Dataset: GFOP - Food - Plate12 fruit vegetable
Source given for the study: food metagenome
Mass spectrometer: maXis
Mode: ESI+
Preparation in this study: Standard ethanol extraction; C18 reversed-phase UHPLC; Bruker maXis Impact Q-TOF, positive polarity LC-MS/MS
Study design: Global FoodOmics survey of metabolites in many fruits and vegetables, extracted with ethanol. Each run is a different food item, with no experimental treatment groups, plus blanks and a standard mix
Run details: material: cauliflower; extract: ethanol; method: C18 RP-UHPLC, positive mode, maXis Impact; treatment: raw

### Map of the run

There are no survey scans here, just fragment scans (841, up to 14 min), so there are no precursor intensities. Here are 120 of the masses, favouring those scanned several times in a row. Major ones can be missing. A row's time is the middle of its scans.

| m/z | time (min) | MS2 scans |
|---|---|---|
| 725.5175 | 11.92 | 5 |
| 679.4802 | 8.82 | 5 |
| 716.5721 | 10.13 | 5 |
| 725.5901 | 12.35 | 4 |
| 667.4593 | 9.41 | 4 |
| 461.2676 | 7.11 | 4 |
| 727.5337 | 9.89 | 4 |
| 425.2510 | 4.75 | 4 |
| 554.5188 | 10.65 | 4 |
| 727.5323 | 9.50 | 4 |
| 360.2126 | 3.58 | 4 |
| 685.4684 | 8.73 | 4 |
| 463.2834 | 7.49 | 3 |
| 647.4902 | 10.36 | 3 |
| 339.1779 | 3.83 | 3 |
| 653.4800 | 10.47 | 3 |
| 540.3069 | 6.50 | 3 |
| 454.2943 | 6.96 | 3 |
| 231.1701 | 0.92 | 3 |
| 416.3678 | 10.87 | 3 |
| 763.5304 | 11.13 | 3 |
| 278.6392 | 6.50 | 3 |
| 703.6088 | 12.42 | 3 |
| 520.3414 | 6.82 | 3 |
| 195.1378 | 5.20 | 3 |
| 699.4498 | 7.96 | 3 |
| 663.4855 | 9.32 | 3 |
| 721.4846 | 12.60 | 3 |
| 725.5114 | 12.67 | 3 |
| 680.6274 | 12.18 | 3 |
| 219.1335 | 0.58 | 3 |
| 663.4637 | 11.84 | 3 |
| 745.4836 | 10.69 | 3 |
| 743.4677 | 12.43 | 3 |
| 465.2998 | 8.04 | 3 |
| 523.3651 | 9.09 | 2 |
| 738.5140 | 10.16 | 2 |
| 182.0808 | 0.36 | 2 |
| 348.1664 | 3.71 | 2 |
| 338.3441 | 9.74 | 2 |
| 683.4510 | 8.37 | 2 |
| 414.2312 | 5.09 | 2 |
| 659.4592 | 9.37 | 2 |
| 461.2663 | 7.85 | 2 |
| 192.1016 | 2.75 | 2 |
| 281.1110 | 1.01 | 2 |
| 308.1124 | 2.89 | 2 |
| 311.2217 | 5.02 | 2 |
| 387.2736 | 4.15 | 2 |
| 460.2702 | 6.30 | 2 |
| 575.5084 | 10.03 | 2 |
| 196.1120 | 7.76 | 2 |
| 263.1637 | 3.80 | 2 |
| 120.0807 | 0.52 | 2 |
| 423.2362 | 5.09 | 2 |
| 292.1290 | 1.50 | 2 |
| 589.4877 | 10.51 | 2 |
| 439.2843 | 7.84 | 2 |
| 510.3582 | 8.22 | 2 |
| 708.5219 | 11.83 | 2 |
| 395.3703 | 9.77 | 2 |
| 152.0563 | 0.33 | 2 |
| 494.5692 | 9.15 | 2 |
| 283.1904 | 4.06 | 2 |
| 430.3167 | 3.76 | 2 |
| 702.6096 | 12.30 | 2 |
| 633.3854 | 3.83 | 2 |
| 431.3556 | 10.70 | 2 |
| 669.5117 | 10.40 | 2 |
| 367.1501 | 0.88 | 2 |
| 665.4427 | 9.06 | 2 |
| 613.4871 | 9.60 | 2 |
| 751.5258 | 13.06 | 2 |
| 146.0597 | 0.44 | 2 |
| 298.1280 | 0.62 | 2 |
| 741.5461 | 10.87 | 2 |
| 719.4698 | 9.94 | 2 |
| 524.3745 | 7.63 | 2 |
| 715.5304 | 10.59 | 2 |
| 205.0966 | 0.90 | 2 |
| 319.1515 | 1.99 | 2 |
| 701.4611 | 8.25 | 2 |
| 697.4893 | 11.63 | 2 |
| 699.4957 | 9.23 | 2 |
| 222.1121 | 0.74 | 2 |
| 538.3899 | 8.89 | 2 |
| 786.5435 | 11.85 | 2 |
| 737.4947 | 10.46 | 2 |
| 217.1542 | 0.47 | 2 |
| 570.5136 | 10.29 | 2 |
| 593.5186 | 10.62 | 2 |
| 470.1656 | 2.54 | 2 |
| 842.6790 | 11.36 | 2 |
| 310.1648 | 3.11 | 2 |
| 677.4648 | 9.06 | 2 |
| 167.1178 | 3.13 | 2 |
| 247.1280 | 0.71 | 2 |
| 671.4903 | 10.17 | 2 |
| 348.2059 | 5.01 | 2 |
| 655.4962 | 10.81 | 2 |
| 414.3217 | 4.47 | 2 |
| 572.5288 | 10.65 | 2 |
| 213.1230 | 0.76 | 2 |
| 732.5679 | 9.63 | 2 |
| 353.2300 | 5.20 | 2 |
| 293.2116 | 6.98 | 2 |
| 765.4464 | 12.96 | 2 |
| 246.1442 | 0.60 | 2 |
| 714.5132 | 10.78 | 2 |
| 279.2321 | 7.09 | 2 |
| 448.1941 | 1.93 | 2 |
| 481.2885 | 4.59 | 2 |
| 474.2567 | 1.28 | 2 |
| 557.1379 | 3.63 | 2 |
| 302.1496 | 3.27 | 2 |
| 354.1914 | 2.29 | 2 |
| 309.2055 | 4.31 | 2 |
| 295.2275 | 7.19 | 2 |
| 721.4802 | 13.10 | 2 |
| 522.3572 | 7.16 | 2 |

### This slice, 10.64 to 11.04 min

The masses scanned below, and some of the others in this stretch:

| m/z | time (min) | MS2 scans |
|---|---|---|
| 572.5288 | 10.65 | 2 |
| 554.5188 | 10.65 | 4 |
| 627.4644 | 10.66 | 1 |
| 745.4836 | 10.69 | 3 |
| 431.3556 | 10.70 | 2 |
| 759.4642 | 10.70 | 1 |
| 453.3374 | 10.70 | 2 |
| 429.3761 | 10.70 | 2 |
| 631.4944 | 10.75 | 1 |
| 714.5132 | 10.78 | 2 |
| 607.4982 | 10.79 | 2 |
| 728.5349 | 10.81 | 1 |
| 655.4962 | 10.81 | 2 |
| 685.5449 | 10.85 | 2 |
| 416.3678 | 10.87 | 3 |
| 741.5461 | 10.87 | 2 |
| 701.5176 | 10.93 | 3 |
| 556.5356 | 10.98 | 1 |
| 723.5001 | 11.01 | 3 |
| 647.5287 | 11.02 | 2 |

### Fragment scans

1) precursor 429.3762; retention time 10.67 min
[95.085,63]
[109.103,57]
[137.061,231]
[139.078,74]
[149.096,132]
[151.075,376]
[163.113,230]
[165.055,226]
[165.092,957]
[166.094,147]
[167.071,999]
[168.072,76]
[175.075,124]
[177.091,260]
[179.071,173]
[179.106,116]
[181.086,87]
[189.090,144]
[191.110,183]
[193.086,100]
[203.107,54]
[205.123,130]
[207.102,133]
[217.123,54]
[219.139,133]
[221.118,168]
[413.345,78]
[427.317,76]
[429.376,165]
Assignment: Tentative composition C29H49O2+.
Assigned peaks:
m/z 95.085 C7H11+
m/z 137.061 C8H9O2+
m/z 149.096 C10H13O+
m/z 151.075 C9H11O2+
m/z 163.113 C11H15O+
m/z 165.092 C10H13O2+
m/z 175.075 C11H11O2+
m/z 177.091 C11H13O2+
m/z 179.106 C11H15O2+
m/z 203.107 C13H15O2+
m/z 205.123 C13H17O2+
m/z 217.123 C14H17O2+
m/z 219.139 C14H19O2+
m/z 413.345 C28H45O2+
m/z 429.376 C29H49O2+ precursor

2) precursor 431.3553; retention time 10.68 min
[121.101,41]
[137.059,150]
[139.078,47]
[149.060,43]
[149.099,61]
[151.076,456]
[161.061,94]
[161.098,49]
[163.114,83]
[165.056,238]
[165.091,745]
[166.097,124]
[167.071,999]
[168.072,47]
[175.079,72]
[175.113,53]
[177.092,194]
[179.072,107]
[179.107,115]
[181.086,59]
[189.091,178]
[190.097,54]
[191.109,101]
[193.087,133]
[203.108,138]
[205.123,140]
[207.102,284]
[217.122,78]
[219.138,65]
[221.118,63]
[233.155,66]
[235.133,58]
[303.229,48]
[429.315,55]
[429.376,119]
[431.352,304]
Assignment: Tentative composition C28H47O3+. This scan alone may not settle the call.
Structure candidates for C28H46O3 [M+H]+, most likely first:
0.07 CC1=C(C)C2=C(CCC(C)(CCCC(C)CCCC(C)CCCC(C)C)O2)C(=O)C1=O
0.04 CC(=CCC1=C(O)C(C)=C(C)C(=O)C1=O)CCCC(C)CCCC(C)CCCC(C)C
0.03 Cc1c(O)cc2c(c1C)OC(C)(CCCC(C)CCCC(C)CCCC(C)C)CC2=O
0.86 none of these
Assigned peaks:
m/z 121.101 C9H13+
m/z 137.059 C8H9O2+
m/z 149.060 C9H9O2+
m/z 151.076 C9H11O2+
m/z 161.061 C10H9O2+
m/z 165.056 C9H9O3+
m/z 165.091 C10H13O2+
m/z 167.071 C9H11O3+
m/z 175.113 C12H15O+
m/z 177.092 C11H13O2+
m/z 179.072 C10H11O3+
m/z 179.107 C11H15O2+
m/z 181.086 C10H13O3+
m/z 189.091 C12H13O2+
m/z 193.087 C11H13O3+
m/z 203.108 C13H15O2+
m/z 205.123 C13H17O2+
m/z 207.102 C12H15O3+
m/z 217.122 C14H17O2+
m/z 219.138 C14H19O2+
m/z 221.118 C13H17O3+
m/z 233.155 C15H21O2+
m/z 235.133 C14H19O3+
m/z 431.352 C28H47O3+ precursor

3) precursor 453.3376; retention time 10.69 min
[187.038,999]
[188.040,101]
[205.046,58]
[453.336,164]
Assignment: Tentative composition C28H46NaO3+.
Structure candidates for C28H46O3 [M+Na]+, most likely first:
0.11 Cc1c(O)cc2c(c1C=O)OC(C)(CCCC(C)CCCC(C)CCCC(C)C)CC2
0.10 Cc1cc(O)c(C=O)c2c1OC(C)(CCCC(C)CCCC(C)CCCC(C)C)CC2
0.06 CC(=O)c1c(O)ccc2c1OC(C)(CCCC(C)CCCC(C)CCCC(C)C)CC2
0.04 CC(=O)c1cc2c(cc1O)OC(C)(CCCC(C)CCCC(C)CCCC(C)C)CC2
0.69 none of these
Assigned peaks:
m/z 187.038 C9H8NaO3+
m/z 453.336 C28H46NaO3+ precursor

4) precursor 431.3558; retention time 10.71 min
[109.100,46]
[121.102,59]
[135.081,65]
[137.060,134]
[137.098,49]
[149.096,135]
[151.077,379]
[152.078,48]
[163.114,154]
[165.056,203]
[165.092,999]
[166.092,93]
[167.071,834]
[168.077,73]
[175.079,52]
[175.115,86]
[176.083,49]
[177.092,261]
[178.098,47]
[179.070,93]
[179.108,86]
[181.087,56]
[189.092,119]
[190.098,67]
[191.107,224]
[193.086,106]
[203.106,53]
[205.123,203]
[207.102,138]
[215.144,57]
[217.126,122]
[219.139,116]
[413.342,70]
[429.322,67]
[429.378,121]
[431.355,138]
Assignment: Tentative composition C28H47O3+. This scan alone may not settle the call.
Structure candidates for C28H46O3 [M+H]+, most likely first:
0.06 CC1=C(C)C2=C(CCC(C)(CCCC(C)CCCC(C)CCCC(C)C)O2)C(=O)C1=O
0.03 CC(=CCC1=C(O)C(C)=C(C)C(=O)C1=O)CCCC(C)CCCC(C)CCCC(C)C
0.03 Cc1c(O)cc2c(c1C)OC(C)(CCCC(C)CCCC(C)CCCC(C)C)CC2=O
0.88 none of these
Assigned peaks:
m/z 109.100 C8H13+
m/z 121.102 C9H13+
m/z 135.081 C9H11O+
m/z 137.060 C8H9O2+
m/z 137.098 C9H13O+
m/z 149.096 C10H13O+
m/z 151.077 C9H11O2+
m/z 165.056 C9H9O3+
m/z 165.092 C10H13O2+
m/z 167.071 C9H11O3+
m/z 177.092 C11H13O2+
m/z 179.070 C10H11O3+
m/z 179.108 C11H15O2+
m/z 181.087 C10H13O3+
m/z 189.092 C12H13O2+
m/z 191.107 C12H15O2+
m/z 193.086 C11H13O3+
m/z 203.106 C13H15O2+
m/z 205.123 C13H17O2+
m/z 207.102 C12H15O3+
m/z 215.144 C15H19O+
m/z 219.139 C14H19O2+
m/z 413.342 C28H45O2+
m/z 431.355 C28H47O3+ precursor

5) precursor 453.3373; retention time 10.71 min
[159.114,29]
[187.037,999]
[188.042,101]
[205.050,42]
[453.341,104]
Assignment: Tentative composition C28H46NaO3+.
Structure candidates for C28H46O3 [M+Na]+, most likely first:
0.11 Cc1c(O)cc2c(c1C=O)OC(C)(CCCC(C)CCCC(C)CCCC(C)C)CC2
0.10 Cc1cc(O)c(C=O)c2c1OC(C)(CCCC(C)CCCC(C)CCCC(C)C)CC2
0.06 CC(=O)c1c(O)ccc2c1OC(C)(CCCC(C)CCCC(C)CCCC(C)C)CC2
0.04 CC(=O)c1cc2c(cc1O)OC(C)(CCCC(C)CCCC(C)CCCC(C)C)CC2
0.69 none of these
Assigned peaks:
m/z 187.037 C9H8NaO3+

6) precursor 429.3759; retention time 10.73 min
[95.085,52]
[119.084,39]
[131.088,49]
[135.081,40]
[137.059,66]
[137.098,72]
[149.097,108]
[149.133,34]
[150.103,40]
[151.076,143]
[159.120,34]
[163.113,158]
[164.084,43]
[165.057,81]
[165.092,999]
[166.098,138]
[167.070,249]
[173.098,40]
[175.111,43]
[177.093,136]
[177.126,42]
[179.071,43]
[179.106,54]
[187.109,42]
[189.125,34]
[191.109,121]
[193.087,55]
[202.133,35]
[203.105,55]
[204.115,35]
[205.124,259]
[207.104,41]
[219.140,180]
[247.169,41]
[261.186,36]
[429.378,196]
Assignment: Ion C29H49O2+, likely [M+H]+ of C29H48O2; structure open.
Assigned peaks:
m/z 95.085 C7H11+
m/z 137.059 C8H9O2+
m/z 149.097 C10H13O+
m/z 151.076 C9H11O2+
m/z 163.113 C11H15O+
m/z 165.092 C10H13O2+
m/z 173.098 C12H13O+
m/z 175.111 C12H15O+
m/z 177.093 C11H13O2+
m/z 177.126 C12H17O+
m/z 179.106 C11H15O2+
m/z 205.124 C13H17O2+
m/z 219.140 C14H19O2+
m/z 247.169 C16H23O2+
m/z 429.378 C29H49O2+ precursor

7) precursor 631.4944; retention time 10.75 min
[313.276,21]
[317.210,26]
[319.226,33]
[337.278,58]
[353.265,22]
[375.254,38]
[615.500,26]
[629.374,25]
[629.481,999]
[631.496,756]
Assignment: The ion is C37H68NaO6+.

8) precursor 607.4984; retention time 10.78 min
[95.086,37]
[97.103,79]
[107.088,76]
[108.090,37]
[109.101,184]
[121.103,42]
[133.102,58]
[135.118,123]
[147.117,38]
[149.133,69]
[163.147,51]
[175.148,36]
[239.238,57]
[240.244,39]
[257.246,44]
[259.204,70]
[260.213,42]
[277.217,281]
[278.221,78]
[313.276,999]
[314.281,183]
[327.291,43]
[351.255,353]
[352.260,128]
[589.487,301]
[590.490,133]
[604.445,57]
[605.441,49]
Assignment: Tentative composition C37H67O6+.
Assigned peaks:
m/z 109.101 C8H13+
m/z 133.102 C10H13+
m/z 135.118 C10H15+
m/z 149.133 C11H17+
m/z 239.238 C16H31O+
m/z 257.246 C16H33O2+
m/z 277.217 C18H29O2+
m/z 313.276 C19H37O3+
m/z 327.291 C20H39O3+
m/z 351.255 C21H35O4+
m/z 589.487 C37H65O5+

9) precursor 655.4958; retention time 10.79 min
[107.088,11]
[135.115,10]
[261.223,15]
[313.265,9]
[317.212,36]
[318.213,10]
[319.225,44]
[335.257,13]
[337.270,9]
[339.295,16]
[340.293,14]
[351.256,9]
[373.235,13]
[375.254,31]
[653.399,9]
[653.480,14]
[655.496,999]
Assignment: Ion C39H68NaO6+, likely [M+Na]+ of C39H68O6; structure open.
Assigned peaks:
m/z 261.223 C18H29O+
m/z 337.270 C19H38NaO3+
m/z 351.256 C21H35O4+
m/z 373.235 C21H34NaO4+
m/z 655.496 C39H68NaO6+ precursor

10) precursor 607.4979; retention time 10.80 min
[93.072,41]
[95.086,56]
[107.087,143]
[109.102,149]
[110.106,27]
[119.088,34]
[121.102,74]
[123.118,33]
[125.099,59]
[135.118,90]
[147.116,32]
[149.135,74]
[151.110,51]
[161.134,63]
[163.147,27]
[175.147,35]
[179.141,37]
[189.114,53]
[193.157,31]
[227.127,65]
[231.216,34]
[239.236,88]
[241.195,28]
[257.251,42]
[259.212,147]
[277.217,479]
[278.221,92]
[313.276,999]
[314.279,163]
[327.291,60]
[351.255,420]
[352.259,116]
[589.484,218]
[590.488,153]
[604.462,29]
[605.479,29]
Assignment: Tentative composition C37H67O6+.
Assigned peaks:
m/z 95.086 C7H11+
m/z 109.102 C8H13+
m/z 121.102 C9H13+
m/z 161.134 C12H17+
m/z 189.114 C9H17O4+
m/z 227.127 C12H19O4+
m/z 239.236 C16H31O+
m/z 277.217 C18H29O2+
m/z 313.276 C19H37O3+
m/z 327.291 C20H39O3+
m/z 351.255 C21H35O4+
m/z 589.484 C37H65O5+

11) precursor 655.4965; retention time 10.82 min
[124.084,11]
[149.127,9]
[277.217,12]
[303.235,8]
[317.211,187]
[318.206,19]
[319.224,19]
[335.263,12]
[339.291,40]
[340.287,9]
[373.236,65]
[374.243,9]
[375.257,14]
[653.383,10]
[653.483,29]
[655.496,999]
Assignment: Tentative composition C39H68NaO6+.
Assigned peaks:
m/z 277.217 C18H29O2+
m/z 319.224 C18H32NaO3+
m/z 339.291 C21H39O3+
m/z 375.257 C23H35O4+
m/z 655.496 C39H68NaO6+ precursor

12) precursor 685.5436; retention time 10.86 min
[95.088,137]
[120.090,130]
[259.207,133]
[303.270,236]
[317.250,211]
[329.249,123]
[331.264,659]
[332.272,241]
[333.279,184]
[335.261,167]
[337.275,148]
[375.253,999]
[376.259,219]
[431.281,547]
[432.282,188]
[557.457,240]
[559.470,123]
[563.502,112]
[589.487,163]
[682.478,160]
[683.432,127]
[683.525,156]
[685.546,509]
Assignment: Ranked ion formulas (unconfirmed): C43H73O6+, score 0.21.

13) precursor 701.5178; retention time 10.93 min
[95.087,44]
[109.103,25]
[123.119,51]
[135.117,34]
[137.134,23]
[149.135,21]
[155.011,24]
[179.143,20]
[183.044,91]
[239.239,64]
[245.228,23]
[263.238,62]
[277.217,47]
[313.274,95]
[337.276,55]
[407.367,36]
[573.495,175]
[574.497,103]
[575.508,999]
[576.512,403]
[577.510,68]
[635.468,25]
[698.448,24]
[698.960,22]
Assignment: Ion C39H74O8P+, likely [M+H]+ of C39H73O8P; structure open.
Assigned peaks:
m/z 183.044 C12H7O2+
m/z 239.239 C16H31O+
m/z 263.238 C18H31O+
m/z 277.217 C18H29O2+
m/z 313.274 C19H37O3+
m/z 337.276 C21H37O3+
m/z 575.508 C37H67O4+

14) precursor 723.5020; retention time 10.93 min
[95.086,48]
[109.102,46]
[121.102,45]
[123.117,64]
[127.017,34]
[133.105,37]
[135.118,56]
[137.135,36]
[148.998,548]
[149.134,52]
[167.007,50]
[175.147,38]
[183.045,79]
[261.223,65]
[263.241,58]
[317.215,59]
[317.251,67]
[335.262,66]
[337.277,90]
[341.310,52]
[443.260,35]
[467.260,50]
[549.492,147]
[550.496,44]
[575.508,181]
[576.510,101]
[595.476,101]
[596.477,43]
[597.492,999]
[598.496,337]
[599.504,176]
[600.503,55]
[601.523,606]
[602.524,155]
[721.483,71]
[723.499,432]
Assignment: By mass alone: 135.118 C10H15+, 123.117 C9H15+.

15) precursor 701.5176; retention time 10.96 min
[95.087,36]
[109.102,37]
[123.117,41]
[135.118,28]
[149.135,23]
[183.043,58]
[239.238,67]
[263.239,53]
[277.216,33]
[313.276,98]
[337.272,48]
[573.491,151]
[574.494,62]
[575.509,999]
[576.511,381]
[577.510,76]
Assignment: Ion C39H74O8P+, likely [M+H]+ of C39H73O8P; structure open. Class: Glycerophospholipids.
Assigned peaks:
m/z 123.117 C9H15+
m/z 183.043 C5H12O5P+
m/z 239.238 C16H31O+
m/z 263.239 C18H31O+
m/z 313.276 C19H37O3+
m/z 337.272 C21H37O3+
m/z 573.491 C37H65O4+
m/z 575.509 C37H67O4+

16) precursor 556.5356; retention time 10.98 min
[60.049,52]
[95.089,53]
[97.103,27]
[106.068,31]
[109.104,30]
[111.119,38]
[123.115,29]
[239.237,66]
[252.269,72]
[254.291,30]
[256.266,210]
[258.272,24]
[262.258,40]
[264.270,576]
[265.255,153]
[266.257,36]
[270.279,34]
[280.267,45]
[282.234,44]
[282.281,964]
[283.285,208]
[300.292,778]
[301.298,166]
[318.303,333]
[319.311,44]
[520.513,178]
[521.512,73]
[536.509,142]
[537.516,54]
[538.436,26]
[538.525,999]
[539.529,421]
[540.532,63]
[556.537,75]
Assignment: The ion is C34H70NO4+.
Assigned peaks:
m/z 239.237 C16H31O+
m/z 252.269 C17H34N+
m/z 256.266 C16H34NO+
m/z 264.270 C18H34N+
m/z 265.255 C18H33O+
m/z 282.281 C18H36NO+
m/z 300.292 C18H38NO2+
m/z 318.303 C18H40NO3+
m/z 520.513 C34H66NO2+
m/z 556.537 C34H70NO4+ precursor

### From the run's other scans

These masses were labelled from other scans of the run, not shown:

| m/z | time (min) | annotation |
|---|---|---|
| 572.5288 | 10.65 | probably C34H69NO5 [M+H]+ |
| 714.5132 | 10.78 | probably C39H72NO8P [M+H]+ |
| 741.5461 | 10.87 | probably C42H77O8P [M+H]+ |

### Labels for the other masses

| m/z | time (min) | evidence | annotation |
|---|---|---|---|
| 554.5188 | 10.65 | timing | probably [M+H-H2O]+ of the molecule that gives 572.5288 (C34H69NO5) |
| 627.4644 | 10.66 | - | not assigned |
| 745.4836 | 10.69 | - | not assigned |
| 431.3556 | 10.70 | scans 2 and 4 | tentatively C28H47O3+ |
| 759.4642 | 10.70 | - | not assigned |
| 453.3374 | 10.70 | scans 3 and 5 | tentatively C28H46NaO3+ |
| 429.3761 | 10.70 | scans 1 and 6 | probably C29H48O2 [M+H]+ |
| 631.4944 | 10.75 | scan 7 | probably C37H68NaO6+ |
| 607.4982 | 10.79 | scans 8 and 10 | tentatively C37H67O6+ |
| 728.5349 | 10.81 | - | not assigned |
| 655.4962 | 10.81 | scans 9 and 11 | probably C39H68O6 [M+Na]+ |
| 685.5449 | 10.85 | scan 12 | not assigned |
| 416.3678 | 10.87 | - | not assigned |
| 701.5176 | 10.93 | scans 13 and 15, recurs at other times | probably C39H73O8P [M+H]+ (perhaps background, or a peak's tail) |
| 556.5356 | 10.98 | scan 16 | C34H70NO4+ |
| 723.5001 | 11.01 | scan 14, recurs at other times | not assigned (perhaps background, or a peak's tail) |
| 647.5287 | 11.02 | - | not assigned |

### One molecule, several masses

- At 10.65 min, 2 masses probably come from one molecule, C34H69NO5: 572.5288 [M+H]+ and 554.5188 [M+H-H2O]+.